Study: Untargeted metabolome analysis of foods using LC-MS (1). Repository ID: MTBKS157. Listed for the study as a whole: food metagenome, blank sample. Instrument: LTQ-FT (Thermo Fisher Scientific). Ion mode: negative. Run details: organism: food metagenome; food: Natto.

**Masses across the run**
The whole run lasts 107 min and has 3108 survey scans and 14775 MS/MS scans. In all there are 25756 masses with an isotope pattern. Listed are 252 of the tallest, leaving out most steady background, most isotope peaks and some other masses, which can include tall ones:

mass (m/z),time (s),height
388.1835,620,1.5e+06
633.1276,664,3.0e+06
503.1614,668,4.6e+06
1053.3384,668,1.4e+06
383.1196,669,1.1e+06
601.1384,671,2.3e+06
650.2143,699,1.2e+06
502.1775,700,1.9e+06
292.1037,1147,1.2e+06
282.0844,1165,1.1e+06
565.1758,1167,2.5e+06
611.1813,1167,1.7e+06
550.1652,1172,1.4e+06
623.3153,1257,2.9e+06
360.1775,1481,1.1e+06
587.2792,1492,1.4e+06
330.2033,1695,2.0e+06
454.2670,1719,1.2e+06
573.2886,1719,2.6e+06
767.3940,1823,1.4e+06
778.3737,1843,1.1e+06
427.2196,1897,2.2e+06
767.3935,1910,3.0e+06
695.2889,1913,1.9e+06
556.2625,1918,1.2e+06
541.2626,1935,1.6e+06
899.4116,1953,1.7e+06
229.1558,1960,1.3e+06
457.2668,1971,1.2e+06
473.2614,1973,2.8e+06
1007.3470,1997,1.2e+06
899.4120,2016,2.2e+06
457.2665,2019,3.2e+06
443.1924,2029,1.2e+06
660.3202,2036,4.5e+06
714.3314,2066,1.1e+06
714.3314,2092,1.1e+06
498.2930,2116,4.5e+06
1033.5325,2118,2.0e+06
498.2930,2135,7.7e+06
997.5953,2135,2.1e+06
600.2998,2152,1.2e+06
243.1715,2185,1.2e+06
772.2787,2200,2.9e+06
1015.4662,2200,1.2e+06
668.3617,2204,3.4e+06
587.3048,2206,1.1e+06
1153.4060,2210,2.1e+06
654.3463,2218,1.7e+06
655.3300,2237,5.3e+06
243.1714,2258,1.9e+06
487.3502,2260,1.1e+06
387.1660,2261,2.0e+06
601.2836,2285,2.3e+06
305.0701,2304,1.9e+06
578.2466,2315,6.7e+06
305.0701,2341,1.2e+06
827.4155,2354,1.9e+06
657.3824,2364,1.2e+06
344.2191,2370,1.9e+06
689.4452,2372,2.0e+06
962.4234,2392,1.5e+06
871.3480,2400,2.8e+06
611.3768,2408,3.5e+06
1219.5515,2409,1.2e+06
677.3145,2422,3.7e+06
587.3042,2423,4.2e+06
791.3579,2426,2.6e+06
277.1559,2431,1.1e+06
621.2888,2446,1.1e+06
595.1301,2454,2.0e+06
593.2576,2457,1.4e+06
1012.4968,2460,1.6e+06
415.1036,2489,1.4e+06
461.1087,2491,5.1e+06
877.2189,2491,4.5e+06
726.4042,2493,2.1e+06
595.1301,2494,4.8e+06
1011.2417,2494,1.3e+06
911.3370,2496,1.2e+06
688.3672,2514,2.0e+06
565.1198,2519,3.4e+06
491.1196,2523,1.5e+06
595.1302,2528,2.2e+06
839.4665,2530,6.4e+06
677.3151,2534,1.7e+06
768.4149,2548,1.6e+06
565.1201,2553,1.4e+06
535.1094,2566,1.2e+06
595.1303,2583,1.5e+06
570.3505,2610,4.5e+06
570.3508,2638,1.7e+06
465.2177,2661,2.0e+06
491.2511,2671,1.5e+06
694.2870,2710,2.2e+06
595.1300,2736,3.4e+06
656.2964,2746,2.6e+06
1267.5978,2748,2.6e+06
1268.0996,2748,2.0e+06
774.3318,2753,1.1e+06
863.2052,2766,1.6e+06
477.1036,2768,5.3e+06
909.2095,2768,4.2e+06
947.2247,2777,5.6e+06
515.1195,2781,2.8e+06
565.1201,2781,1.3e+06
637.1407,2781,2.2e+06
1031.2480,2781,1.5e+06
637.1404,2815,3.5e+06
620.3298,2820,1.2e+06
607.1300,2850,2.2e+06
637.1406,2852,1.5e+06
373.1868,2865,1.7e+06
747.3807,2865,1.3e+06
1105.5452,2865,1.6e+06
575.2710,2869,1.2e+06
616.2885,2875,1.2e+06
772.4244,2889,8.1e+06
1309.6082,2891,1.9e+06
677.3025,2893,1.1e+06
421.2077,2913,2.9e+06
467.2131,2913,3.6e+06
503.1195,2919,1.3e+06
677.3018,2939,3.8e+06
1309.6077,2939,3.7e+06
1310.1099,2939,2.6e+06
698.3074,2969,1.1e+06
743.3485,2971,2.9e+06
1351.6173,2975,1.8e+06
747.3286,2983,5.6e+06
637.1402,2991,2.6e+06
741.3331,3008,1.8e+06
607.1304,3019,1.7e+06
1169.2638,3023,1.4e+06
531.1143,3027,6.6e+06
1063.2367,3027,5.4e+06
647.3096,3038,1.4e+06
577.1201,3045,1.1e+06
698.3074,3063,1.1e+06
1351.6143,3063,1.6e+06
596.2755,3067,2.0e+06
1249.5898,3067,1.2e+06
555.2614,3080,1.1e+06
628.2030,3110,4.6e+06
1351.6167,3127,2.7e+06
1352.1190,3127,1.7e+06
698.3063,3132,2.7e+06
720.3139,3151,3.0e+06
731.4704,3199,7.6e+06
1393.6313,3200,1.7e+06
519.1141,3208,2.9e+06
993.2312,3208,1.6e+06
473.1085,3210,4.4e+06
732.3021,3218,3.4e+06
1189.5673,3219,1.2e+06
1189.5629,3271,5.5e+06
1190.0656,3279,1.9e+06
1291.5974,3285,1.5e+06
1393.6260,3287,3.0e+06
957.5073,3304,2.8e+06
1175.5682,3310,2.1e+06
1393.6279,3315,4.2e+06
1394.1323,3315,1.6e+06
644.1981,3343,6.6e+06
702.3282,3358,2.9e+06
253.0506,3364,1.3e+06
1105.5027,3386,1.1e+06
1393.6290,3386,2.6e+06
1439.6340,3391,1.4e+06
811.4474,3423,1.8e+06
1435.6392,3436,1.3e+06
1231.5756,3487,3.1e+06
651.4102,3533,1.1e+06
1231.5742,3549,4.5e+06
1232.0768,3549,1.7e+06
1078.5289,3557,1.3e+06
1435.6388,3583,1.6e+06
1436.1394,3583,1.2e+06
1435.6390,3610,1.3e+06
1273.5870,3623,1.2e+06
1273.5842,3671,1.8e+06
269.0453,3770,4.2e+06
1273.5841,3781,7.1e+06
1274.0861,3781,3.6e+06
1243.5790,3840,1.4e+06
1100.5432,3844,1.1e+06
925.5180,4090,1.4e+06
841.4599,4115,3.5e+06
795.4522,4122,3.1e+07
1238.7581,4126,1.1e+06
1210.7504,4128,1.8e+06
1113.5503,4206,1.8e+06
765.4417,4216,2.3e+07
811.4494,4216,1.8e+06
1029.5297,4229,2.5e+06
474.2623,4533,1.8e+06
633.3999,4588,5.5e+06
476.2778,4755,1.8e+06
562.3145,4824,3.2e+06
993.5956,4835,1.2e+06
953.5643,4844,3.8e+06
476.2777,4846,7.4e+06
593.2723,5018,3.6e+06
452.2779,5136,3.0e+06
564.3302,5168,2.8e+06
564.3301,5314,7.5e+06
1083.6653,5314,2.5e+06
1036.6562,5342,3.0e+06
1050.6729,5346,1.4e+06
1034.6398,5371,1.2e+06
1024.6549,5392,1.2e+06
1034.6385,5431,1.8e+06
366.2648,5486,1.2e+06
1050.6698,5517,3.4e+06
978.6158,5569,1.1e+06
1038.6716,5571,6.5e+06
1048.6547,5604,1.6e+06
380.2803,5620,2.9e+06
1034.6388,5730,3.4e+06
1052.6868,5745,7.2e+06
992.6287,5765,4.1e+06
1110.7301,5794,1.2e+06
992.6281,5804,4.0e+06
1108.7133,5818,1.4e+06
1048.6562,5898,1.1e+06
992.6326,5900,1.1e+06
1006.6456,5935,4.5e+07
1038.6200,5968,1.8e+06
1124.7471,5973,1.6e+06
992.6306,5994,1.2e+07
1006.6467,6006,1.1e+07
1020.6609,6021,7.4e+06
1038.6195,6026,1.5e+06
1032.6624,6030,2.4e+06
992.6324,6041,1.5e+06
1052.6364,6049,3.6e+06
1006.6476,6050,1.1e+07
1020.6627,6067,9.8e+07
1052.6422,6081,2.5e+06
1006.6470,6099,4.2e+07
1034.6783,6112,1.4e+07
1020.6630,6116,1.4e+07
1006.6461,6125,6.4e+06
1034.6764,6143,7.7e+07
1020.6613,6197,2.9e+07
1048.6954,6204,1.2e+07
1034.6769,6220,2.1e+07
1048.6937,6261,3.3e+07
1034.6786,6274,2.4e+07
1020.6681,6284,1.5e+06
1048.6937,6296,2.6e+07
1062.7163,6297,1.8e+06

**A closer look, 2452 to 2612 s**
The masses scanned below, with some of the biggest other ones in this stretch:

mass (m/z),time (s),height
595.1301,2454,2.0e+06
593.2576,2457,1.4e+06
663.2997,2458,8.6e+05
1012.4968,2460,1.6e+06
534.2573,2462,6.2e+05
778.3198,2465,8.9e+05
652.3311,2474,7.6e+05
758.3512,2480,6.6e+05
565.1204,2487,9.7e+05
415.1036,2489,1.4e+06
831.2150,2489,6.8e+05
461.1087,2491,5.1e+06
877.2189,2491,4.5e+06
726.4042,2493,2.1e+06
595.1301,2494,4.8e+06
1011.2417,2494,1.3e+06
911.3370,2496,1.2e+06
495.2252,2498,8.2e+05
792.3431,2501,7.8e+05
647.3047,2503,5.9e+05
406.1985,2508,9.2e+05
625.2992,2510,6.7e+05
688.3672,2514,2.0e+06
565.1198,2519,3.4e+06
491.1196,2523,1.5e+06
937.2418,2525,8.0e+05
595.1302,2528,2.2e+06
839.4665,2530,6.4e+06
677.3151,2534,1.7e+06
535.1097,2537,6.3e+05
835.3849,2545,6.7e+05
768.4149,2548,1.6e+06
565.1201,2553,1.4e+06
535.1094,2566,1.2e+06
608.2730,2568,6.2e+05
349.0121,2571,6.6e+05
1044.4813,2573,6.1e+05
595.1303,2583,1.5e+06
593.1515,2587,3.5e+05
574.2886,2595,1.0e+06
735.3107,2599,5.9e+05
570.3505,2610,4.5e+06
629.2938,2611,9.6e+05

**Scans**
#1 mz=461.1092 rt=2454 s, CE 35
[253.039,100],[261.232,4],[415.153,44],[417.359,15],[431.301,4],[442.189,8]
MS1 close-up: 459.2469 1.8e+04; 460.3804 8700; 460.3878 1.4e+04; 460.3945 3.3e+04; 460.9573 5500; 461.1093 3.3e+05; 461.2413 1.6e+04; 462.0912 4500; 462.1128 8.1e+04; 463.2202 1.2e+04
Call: Tentative composition C22H21O11-. Some main peaks are unassigned, so the spectrum may be mixed.

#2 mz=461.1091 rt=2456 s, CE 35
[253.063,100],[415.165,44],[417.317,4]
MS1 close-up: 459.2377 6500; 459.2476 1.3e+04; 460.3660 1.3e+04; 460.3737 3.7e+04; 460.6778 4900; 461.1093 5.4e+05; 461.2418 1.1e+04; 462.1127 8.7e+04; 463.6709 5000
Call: Tentative composition C22H21O11-. A better scan would help confirm this. Some main peaks are unassigned, so the spectrum may be mixed.

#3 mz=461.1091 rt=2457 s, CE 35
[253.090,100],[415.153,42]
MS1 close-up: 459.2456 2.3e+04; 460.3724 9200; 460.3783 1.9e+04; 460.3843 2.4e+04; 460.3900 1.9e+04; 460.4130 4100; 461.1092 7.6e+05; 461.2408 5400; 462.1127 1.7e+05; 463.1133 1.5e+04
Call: Tentative composition C22H21O11-. A better scan would help confirm this.
Peaks: m/z 253.090 C16H13O3-

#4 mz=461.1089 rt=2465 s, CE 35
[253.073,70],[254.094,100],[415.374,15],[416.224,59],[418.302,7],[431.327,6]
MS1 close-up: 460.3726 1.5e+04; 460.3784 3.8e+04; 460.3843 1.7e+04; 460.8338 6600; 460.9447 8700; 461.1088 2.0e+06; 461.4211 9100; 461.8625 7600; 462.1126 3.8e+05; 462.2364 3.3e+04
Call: Tentative composition C22H21O11-.
Peaks: m/z 253.073 C12H13O6-

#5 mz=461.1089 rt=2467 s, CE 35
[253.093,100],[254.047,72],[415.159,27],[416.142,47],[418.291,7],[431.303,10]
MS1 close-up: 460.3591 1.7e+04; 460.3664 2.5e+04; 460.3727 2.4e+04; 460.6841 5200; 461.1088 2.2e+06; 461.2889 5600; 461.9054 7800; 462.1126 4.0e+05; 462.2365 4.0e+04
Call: Tentative composition C22H21O11-. A better scan would help confirm this. Some main peaks are unassigned, so the spectrum may be mixed.

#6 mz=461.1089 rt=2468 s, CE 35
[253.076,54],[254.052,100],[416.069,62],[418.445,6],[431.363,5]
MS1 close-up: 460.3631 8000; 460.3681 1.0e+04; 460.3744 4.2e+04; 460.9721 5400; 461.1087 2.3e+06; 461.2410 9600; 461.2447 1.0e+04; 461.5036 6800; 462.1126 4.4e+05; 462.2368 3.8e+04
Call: Tentative composition C22H21O11-. A better scan would help confirm this. Some main peaks are unassigned, so the spectrum may be mixed.

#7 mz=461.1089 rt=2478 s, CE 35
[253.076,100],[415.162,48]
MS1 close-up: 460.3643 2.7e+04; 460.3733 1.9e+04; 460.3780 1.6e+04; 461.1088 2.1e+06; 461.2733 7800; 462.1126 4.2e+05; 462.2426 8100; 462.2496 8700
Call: Tentative composition C22H21O11-. A better scan would help confirm this. Some main peaks are unassigned, so the spectrum may be mixed.

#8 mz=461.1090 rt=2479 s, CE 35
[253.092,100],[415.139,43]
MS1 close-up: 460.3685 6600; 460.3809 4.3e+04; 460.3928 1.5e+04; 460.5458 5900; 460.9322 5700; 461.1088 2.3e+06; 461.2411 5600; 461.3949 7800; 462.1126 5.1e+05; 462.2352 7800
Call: Tentative composition C22H21O11-. A better scan would help confirm this.

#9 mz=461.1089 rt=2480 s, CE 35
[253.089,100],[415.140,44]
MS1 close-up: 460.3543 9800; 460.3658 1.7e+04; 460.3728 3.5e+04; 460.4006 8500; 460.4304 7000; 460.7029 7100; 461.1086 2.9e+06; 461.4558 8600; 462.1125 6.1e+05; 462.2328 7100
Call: Tentative composition C22H21O11-. A better scan would help confirm this.
Peaks: m/z 253.089 C16H13O3-

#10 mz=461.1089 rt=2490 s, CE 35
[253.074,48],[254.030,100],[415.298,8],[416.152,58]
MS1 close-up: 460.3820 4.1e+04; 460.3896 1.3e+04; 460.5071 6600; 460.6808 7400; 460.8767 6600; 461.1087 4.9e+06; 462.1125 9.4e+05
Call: Tentative composition C22H21O11-. A better scan would help confirm this.
Peaks: m/z 253.074 C12H13O6-

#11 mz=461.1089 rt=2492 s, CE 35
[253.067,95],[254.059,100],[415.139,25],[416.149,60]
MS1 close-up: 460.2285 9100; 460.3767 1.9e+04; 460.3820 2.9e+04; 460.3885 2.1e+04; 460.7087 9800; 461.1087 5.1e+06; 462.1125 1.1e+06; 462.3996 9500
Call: Tentative composition C22H21O11-. A better scan would help confirm this.

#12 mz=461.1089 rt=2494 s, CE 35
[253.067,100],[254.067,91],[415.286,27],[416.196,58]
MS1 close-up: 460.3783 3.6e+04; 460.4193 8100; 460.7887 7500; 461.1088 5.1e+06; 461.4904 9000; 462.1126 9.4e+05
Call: Tentative composition C22H21O11-.

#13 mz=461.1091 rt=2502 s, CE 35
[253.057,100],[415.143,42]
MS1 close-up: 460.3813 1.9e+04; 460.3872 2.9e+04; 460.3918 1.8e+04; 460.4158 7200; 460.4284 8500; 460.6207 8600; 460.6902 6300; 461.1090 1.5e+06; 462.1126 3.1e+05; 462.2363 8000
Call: Composition C22H21O11-; not identified further.
Peaks: m/z 253.057 C8H13O9-

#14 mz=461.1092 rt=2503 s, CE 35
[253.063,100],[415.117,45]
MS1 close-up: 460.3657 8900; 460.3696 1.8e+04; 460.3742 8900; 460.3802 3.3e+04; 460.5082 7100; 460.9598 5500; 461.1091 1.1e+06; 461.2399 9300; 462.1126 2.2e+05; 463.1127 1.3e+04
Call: Tentative composition C22H21O11-. A better scan would help confirm this. Some main peaks are unassigned, so the spectrum may be mixed.

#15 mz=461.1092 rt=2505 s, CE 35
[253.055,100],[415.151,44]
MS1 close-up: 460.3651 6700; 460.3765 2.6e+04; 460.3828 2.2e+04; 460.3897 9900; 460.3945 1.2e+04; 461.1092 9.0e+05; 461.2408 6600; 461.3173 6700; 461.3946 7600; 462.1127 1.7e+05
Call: Tentative composition C22H21O11-.
Peaks: m/z 253.055 C8H13O9-

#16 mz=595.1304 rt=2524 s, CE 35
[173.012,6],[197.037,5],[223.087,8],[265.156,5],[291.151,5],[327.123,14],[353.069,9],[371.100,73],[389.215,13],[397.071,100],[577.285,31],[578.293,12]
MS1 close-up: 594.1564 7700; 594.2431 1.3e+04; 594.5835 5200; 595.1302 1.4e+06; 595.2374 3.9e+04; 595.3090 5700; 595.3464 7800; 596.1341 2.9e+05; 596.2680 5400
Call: Tentative composition C26H27O16-.
Peaks: m/z 397.071 C24H13O6-; m/z 371.100 C16H19O10-; m/z 327.123 C19H19O5-

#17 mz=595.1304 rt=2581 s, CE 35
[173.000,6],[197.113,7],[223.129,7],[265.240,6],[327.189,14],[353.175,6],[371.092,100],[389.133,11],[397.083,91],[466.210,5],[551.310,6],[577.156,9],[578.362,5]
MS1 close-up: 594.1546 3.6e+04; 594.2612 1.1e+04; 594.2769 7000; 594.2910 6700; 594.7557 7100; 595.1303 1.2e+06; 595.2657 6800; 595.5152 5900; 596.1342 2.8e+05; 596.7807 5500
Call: Tentative composition C26H27O16-.

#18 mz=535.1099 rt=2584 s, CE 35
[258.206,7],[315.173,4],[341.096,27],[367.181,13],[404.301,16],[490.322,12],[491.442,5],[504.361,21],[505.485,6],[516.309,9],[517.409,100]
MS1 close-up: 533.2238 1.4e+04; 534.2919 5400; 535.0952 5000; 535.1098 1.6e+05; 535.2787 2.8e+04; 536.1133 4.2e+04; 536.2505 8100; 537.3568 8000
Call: Tentative composition C24H23O14-. Some main peaks are unassigned, so the spectrum may be mixed.

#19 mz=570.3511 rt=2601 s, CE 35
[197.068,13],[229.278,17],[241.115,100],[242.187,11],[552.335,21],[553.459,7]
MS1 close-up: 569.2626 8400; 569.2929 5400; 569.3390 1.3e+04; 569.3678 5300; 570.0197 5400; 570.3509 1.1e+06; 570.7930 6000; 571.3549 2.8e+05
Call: Tentative composition C27H48N5O8-.
Candidates for C27H49N5O8 [M-H]-, with the chance of each: 45% Tabilautide, CCCCCCCCCCCC(=O)NC(C)C(=O)NC(CCC(=O)NC(CCCC(N)C(N)=O)C(=O)O)C(=O)O; 55% other
Peaks: m/z 242.187 C12H24N3O2-; m/z 241.115 C6H17N4O6-

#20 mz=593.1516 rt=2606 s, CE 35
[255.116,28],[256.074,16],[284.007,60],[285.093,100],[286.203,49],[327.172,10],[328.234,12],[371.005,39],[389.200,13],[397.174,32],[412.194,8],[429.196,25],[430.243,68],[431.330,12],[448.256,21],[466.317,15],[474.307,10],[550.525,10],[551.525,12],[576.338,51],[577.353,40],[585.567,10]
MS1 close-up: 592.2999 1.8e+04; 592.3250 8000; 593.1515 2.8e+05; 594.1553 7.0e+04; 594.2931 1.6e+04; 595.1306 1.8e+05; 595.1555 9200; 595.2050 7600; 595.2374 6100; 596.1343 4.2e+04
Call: Composition C27H29O15-; not identified further. A better scan would help confirm this. Some main peaks are unassigned, so the spectrum may be mixed.

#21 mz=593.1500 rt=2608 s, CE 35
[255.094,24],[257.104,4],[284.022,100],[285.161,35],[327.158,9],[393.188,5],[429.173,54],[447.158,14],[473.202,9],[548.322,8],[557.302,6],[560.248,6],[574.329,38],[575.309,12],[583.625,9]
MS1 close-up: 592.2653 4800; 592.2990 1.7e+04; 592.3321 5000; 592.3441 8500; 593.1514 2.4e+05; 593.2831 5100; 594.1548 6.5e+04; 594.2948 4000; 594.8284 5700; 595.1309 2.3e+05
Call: Composition C27H29O15-; not identified further. A better scan would help confirm this. Some main peaks are unassigned, so the spectrum may be mixed.

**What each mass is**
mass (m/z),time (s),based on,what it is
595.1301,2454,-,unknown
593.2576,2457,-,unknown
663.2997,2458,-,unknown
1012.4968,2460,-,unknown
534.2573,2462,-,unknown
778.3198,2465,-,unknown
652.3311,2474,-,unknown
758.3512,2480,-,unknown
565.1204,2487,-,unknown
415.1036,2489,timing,probably [M-H]- of the molecule that gives 461.1087 (tentatively C21H20O9)
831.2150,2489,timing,probably [2M-H]- of the molecule that gives 461.1087 (tentatively C21H20O9)
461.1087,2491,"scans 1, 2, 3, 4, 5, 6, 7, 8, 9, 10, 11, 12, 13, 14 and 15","tentatively C22H21O11- (the spectrum may be mixed), which with 415.1036 and 831.2150 fits [M+HCOO]- of C21H20O9"
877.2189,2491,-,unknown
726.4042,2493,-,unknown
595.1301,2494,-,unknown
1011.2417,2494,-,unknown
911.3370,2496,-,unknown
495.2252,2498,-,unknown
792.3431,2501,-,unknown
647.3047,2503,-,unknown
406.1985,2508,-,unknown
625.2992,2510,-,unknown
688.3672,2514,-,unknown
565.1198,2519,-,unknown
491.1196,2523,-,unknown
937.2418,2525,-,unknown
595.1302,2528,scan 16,tentatively C26H27O16-
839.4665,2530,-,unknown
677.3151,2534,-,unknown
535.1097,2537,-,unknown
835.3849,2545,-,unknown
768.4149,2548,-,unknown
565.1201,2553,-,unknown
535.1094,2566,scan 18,tentatively C24H23O14- (the spectrum may be mixed)
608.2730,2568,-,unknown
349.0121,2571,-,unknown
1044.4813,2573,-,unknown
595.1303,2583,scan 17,tentatively C26H27O16-
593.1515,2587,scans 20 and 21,probably C27H29O15- (the spectrum may be mixed)
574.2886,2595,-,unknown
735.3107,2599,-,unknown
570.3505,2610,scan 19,tentatively C27H48N5O8-
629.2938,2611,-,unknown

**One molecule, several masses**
- At 2491 s, 3 masses probably come from one molecule, C21H20O9: 461.1087 [M+HCOO]-, 415.1036 [M-H]- and 831.2150 [2M-H]-.